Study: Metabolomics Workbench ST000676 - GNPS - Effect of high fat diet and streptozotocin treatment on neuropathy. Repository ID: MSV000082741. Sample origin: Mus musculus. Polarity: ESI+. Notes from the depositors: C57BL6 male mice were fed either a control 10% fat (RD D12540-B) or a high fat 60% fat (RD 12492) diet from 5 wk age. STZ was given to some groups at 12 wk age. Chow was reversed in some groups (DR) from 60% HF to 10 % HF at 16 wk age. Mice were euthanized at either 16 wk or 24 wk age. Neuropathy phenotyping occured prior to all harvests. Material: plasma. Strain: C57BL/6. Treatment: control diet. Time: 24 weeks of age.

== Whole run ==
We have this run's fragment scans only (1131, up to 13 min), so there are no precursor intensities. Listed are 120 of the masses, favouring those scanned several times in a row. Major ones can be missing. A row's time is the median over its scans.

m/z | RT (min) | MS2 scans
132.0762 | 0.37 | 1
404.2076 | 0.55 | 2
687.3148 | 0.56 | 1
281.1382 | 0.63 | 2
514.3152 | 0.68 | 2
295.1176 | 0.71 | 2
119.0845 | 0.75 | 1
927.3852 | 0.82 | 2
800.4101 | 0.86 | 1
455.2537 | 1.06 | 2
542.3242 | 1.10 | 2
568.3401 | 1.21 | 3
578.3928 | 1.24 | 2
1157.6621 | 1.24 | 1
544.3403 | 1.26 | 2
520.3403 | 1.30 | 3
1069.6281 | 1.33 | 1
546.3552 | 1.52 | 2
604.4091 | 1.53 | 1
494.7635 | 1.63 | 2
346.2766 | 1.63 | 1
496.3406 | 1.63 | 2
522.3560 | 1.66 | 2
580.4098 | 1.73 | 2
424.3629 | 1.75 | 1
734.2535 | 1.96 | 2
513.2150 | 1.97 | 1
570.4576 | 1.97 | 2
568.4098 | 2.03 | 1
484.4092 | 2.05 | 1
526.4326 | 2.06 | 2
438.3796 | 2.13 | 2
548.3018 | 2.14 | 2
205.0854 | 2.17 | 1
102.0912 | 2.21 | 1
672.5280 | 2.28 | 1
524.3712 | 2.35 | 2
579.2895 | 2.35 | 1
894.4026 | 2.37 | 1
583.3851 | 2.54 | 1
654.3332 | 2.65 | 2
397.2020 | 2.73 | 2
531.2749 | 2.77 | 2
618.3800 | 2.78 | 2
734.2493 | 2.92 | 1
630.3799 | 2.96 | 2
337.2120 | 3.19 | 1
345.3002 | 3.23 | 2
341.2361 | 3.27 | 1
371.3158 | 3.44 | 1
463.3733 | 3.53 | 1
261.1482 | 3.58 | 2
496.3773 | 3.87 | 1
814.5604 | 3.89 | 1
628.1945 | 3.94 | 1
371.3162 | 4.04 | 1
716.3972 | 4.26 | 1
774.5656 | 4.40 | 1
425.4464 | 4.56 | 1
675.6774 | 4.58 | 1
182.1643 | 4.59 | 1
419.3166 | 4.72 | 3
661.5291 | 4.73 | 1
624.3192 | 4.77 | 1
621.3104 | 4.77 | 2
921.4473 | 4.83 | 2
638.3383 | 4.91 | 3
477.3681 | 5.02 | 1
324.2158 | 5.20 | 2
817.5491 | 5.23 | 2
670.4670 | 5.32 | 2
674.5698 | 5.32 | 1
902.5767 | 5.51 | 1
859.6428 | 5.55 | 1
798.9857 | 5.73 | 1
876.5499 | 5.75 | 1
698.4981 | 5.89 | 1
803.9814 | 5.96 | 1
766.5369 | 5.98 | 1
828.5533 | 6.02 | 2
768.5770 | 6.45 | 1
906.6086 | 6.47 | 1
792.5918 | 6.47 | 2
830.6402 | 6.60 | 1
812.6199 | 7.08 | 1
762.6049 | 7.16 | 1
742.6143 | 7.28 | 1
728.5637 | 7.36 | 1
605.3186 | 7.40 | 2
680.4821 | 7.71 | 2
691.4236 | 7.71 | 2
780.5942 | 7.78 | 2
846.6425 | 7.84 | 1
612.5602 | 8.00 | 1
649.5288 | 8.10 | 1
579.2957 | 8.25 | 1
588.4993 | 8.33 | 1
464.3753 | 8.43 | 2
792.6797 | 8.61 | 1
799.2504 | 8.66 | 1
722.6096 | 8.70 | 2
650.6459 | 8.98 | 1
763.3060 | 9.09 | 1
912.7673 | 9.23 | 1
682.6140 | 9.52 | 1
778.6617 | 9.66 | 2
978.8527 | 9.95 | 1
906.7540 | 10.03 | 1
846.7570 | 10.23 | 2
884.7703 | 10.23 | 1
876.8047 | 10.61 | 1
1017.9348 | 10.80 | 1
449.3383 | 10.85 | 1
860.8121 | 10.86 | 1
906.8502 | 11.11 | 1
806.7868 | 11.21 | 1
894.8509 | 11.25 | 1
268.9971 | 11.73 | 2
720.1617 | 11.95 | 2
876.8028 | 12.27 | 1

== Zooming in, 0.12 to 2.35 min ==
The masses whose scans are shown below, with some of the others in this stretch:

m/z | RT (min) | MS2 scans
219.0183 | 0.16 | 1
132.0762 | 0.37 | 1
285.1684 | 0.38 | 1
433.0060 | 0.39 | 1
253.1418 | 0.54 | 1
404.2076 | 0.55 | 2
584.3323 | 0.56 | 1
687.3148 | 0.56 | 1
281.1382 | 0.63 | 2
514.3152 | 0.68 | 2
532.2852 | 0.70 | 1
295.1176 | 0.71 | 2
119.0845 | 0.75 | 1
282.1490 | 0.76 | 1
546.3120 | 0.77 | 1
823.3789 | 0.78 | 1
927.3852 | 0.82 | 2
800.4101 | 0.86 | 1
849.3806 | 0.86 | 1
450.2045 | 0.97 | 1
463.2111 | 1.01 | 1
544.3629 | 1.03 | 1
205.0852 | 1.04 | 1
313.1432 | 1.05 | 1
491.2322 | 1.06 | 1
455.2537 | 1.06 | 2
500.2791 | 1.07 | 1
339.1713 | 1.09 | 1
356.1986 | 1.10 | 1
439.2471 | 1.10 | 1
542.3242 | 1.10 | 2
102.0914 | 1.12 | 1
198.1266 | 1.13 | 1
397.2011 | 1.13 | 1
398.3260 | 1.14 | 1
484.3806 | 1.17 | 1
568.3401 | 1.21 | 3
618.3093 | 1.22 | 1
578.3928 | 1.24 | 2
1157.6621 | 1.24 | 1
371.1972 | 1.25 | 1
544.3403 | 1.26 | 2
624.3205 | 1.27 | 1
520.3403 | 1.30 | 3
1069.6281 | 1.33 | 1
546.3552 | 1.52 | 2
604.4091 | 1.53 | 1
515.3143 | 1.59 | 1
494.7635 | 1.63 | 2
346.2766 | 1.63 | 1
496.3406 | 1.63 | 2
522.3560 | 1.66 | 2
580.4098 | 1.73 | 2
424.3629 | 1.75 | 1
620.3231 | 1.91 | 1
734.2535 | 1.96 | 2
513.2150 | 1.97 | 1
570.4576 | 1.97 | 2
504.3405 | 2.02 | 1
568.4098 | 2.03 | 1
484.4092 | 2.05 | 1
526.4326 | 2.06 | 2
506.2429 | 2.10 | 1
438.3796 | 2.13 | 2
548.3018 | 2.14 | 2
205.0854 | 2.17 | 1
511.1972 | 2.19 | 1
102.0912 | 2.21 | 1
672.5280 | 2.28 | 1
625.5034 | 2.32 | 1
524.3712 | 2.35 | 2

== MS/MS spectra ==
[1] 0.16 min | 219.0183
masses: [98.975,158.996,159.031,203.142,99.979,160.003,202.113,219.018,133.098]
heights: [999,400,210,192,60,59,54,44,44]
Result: Probably not a sample metabolite as such: calcium adduct ion, CaC4H9N3O5+. Estimated probability 0.62.

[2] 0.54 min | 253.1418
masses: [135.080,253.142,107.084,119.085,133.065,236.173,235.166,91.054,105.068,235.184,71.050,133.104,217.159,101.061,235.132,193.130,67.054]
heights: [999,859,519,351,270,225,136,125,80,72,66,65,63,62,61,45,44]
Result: Tentative composition C12H22NaO4+. The call may need more than this one scan. Estimated probability 0.55.
Peak assignments: 253.142 C12H22NaO4+ (precursor); 235.132 C12H20NaO3+ (loss of H2O); 135.080 C9H11O+; 133.065 C9H9O+; 119.085 C9H11+; 107.084 C8H11+; 91.054 C7H7+; 67.054 C5H7+

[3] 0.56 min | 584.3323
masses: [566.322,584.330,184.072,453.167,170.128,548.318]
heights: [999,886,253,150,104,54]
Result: Tentatively the lipid LPC 22:6;O (C30H50NO8P, [M+H]+). Estimated probability 0.78.
Peak assignments: 584.330 C30H51NO8P+ (precursor); 566.322 C30H49NO7P+ (loss of H2O)

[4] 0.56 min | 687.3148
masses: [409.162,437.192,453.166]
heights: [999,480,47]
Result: Ranked ion formulas (unconfirmed): C35H47N2O12+, score 0.15.

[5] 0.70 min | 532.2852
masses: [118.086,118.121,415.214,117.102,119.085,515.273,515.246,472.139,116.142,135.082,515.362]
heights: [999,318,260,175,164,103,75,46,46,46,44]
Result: Ranked ion formulas (unconfirmed): C29H35FN7O2+, score 0.88. If right, neutral C29H34FN7O2, [M+H]+. If C29H35FN7O2+: peaks explained: 135.082 C6H12FO2+, 119.085 C9H11+, 118.121 C6H16NO+, 118.086 C5H12NO2+, 117.102 C5H13N2O+, 116.142 C7H18N+.

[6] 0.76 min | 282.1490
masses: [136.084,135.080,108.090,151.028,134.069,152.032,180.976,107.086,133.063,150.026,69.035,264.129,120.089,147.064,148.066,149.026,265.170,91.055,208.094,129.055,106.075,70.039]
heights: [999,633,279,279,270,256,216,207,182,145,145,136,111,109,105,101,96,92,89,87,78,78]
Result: Low-mass fragments fit 107.086 C8H11+, 91.055 C7H7+, 70.039 C2H4N3+. Ranked ion formulas (unconfirmed): C10H24N3O4S+, score 0.09.

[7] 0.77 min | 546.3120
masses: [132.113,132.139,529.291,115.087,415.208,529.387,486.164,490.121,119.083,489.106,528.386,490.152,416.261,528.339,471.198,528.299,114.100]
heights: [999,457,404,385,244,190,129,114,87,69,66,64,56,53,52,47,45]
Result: Low-mass fragments fit 132.139 C7H18NO+, 132.113 C5H14N3O+, 115.087 C5H11N2O+.

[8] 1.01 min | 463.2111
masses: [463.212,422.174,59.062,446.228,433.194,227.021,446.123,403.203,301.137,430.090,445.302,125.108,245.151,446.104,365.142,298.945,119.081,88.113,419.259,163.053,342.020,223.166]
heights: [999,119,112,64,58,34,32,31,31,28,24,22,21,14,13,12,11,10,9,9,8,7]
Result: Low-mass fragments fit 119.081 C4H11N2O2+, 88.113 C5H14N+.

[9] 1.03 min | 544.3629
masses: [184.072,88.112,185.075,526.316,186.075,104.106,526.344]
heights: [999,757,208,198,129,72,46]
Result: Low-mass fragments fit 104.106 C5H14NO+, 88.112 C5H14N+.

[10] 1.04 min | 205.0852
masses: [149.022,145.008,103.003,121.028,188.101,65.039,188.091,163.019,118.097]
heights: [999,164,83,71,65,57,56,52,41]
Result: [M+H-H2O]+ of C12H14O4; a weak lead is Monobutyl phthalate, CCCCOC(=O)c1ccccc1C(=O)O or something close to it. This scan alone may not settle the call. Estimated probability 0.60.
Peak assignments: 149.022 C8H5O3+ (loss of C4H8); 121.028 C7H5O2+ (loss of C5H8O); 65.039 C5H5+
Chance of each structure for C12H14O4 [M+H-H2O]+: 0.46 Monobutyl phthalate, CCCCOC(=O)c1ccccc1C(=O)O; 0.54 other

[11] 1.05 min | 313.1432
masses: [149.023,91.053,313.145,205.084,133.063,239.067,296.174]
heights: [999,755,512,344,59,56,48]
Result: [M+H]+ of C19H20O4; probably Benzyl butyl phthalate, CCCCOC(=O)c1ccccc1C(=O)OCc1ccccc1 or a near isomer. Estimated probability 0.72.
Peak assignments: 313.145 C19H21O4+ (precursor); 205.084 C12H13O3+; 149.023 C8H5O3+; 91.053 C7H7+

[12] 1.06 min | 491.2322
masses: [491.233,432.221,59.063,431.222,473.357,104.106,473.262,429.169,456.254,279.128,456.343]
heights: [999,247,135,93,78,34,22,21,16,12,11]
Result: Tentative composition C24H35N4O5S+. The call may need more than this one scan.

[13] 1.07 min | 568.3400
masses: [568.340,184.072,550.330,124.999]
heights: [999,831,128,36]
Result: Tentatively the lipid LPC 22:6 (C30H50NO7P, [M+H]+). Estimated probability 0.65.
Peak assignments: 568.340 C30H51NO7P+ (precursor); 550.330 C30H49NO6P+ (loss of H2O); 184.072 C5H15NO4P+; 124.999 C2H6O4P+

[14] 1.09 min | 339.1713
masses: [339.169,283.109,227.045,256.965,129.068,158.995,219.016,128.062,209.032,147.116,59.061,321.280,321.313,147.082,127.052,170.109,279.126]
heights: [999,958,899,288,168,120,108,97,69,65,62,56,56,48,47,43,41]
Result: Tentative composition C20H23N2O3+. Estimated probability 0.63.
Peak assignments: 339.169 C20H23N2O3+ (precursor); 283.109 C16H15N2O3+ (loss of C4H8); 227.045 C12H7N2O3+; 147.116 C11H15+; 128.062 C10H8+•; 59.061 C2H7N2+

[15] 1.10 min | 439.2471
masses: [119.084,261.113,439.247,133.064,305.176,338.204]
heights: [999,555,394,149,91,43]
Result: Tentative composition C27H35O5+. Estimated probability 0.57.
Peak assignments: 439.247 C27H35O5+ (precursor); 305.176 C18H25O4+; 261.113 C15H17O4+; 133.064 C9H9O+; 119.084 C9H11+

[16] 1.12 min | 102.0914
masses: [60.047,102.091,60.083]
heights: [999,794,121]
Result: Tentative composition C5H12NO+.

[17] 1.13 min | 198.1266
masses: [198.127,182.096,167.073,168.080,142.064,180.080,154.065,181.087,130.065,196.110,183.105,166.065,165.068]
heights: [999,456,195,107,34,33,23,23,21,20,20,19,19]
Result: Likely formula C14H15N ([M+H]+, ion C14H16N+). Estimated probability 0.83.
Peak assignments: 198.127 C14H16N+ (precursor); 182.096 C13H12N+ (loss of CH4); 168.080 C12H10N+ (loss of C2H6); 154.065 C11H8N+ (loss of C3H8); 142.064 C10H8N+ (loss of C4H8); 130.065 C9H8N+ (loss of C5H8)

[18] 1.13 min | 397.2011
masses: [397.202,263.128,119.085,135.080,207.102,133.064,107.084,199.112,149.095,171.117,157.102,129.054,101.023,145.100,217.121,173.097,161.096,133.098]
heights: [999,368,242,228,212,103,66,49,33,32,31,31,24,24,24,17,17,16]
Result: Tentative composition C24H29O5+. Estimated probability 0.58.
Peak assignments: 397.202 C24H29O5+ (precursor); 263.128 C15H19O4+; 217.121 C14H17O2+; 207.102 C12H15O3+; 199.112 C14H15O+; 173.097 C12H13O+; 171.117 C13H15+; 161.096 C11H13O+; 157.102 C12H13+; 145.100 C11H13+; 135.080 C9H11O+; 133.064 C9H9O+; 129.054 C6H9O3+; 119.085 C9H11+; 107.084 C8H11+; 101.023 C4H5O3+
Chance of each structure for C24H30O6 [M+H-H2O]+: 0.10 Dimethyldibenzylidene sorbitol, Cc1ccc(C2OC3COC(c4ccc(C)c(C)c4)OC3C(C(O)CO)O2)cc1C; 0.03 Cc1cc(C)cc(C2OC3COC(c4cc(C)cc(C)c4)OC3C(C(O)CO)O2)c1; 0.87 other

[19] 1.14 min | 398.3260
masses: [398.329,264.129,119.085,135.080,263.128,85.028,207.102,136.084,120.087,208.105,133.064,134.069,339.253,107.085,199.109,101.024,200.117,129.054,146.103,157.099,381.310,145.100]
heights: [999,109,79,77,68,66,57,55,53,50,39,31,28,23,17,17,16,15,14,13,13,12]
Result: Tentative composition C23H44NO4+.

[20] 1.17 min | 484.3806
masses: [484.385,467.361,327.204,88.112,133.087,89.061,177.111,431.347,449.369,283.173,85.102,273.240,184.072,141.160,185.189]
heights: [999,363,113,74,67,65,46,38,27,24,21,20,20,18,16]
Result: Low-mass fragments fit 89.061 C4H9O2+, 88.112 C5H14N+, 85.102 C6H13+. Often a marker: 89.061 (polyethylene glycol unit); isomers are possible.

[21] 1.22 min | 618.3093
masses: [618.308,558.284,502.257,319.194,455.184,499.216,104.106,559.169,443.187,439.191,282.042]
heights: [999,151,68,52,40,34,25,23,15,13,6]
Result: Precursor loses C2H4O2 to 558.284. Low-mass fragments fit 104.106 C5H14NO+. Often a marker: 104.106 (choline); isomers are possible.

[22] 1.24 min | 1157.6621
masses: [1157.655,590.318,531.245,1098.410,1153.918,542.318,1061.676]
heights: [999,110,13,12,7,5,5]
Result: Comes out with scan 13, and the two masses fit one molecule, C30H50NO7P, as [M+H]+ there and [2M+Na]+ here. So this ion is probably C60H100N2NaO14P2+.

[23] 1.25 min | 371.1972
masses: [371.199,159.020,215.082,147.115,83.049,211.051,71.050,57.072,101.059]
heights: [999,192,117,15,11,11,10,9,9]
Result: Reads as metal adduct ion. Estimated probability 0.51.

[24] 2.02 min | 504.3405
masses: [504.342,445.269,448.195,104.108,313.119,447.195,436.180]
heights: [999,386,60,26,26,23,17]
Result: Tentative composition C24H52NNaO6P+. Estimated probability 0.62.
Peak assignments: 504.342 C24H52NNaO6P+ (precursor); 445.269 C21H43NaO6P+ (loss of C3H9N); 104.108 C5H14NO+

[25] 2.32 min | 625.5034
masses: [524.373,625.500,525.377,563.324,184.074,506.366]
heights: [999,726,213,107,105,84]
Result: Tentative composition C32H69N2O9+. This ion alone may not settle the call.

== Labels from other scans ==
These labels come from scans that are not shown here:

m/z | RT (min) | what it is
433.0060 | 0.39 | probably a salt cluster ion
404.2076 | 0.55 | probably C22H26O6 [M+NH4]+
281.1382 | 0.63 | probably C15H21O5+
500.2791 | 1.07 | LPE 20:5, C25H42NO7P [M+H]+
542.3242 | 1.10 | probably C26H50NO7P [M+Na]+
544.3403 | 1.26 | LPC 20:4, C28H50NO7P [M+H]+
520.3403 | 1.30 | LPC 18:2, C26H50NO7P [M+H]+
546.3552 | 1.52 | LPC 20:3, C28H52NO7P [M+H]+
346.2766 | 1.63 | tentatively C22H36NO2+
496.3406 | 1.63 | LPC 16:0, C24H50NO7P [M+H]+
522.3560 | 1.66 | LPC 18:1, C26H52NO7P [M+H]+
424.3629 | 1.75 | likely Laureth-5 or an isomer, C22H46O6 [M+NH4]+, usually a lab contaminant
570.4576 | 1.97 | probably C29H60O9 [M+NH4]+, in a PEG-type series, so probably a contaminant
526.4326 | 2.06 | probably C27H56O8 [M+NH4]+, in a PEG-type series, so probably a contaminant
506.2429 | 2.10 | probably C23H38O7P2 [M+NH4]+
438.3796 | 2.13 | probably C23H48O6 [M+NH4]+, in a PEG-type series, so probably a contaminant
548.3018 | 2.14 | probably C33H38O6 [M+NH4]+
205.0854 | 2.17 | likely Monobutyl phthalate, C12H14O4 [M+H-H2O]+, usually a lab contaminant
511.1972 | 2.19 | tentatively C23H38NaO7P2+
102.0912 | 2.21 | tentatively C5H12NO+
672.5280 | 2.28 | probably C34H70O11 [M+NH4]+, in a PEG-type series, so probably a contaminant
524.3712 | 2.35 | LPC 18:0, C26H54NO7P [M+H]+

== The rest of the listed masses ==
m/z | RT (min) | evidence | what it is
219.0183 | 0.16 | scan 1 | probably a calcium adduct ion
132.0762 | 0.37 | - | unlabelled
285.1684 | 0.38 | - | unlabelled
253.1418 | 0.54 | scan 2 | tentatively C12H22NaO4+
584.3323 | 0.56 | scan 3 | tentatively LPC 22:6;O, C30H50NO8P [M+H]+
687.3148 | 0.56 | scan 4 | unlabelled
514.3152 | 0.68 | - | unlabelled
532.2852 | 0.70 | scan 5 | unlabelled
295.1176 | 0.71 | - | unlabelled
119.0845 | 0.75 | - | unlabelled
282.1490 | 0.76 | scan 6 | unlabelled
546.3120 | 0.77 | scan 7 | unlabelled
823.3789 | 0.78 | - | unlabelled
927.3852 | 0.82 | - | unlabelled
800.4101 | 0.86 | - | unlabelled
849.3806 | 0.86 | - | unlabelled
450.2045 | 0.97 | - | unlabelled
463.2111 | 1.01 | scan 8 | unlabelled
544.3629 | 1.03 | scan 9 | unlabelled
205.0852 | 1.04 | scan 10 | tentatively Monobutyl phthalate or an isomer, C12H14O4 [M+H-H2O]+, usually a lab contaminant
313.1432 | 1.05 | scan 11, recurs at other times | likely Benzyl butyl phthalate or an isomer, C19H20O4 [M+H]+, usually a lab contaminant (perhaps background, or a peak's tail)
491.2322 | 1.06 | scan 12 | tentatively C24H35N4O5S+
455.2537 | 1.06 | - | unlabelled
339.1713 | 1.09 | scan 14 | tentatively C20H23N2O3+
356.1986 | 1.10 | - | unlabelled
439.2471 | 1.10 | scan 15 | tentatively C27H35O5+
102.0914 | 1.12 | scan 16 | tentatively C5H12NO+
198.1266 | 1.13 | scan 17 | probably C14H15N [M+H]+
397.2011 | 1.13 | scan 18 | tentatively C24H29O5+
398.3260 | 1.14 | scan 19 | tentatively C23H44NO4+
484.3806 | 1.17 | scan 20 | unlabelled
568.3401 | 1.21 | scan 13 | tentatively LPC 22:6, C30H50NO7P [M+H]+
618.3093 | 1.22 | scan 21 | unlabelled
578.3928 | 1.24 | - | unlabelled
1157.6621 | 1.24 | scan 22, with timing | probably [2M+Na]+ of the molecule that gives 568.3401 (tentatively LPC 22:6)
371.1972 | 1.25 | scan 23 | probably a metal adduct ion
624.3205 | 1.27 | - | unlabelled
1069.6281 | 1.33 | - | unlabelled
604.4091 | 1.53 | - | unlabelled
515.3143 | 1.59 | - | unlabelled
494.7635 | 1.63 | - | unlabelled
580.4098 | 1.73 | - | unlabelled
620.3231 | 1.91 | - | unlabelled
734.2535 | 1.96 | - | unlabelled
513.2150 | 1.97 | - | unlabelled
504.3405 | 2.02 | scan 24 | tentatively C24H52NNaO6P+
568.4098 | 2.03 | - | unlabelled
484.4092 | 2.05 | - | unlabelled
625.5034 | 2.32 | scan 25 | tentatively C32H69N2O9+

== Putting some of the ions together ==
- At 1.21 min, 2 masses probably come from one molecule, tentatively LPC 22:6 (C30H50NO7P): 568.3401 [M+H]+ and 1157.6621 [2M+Na]+.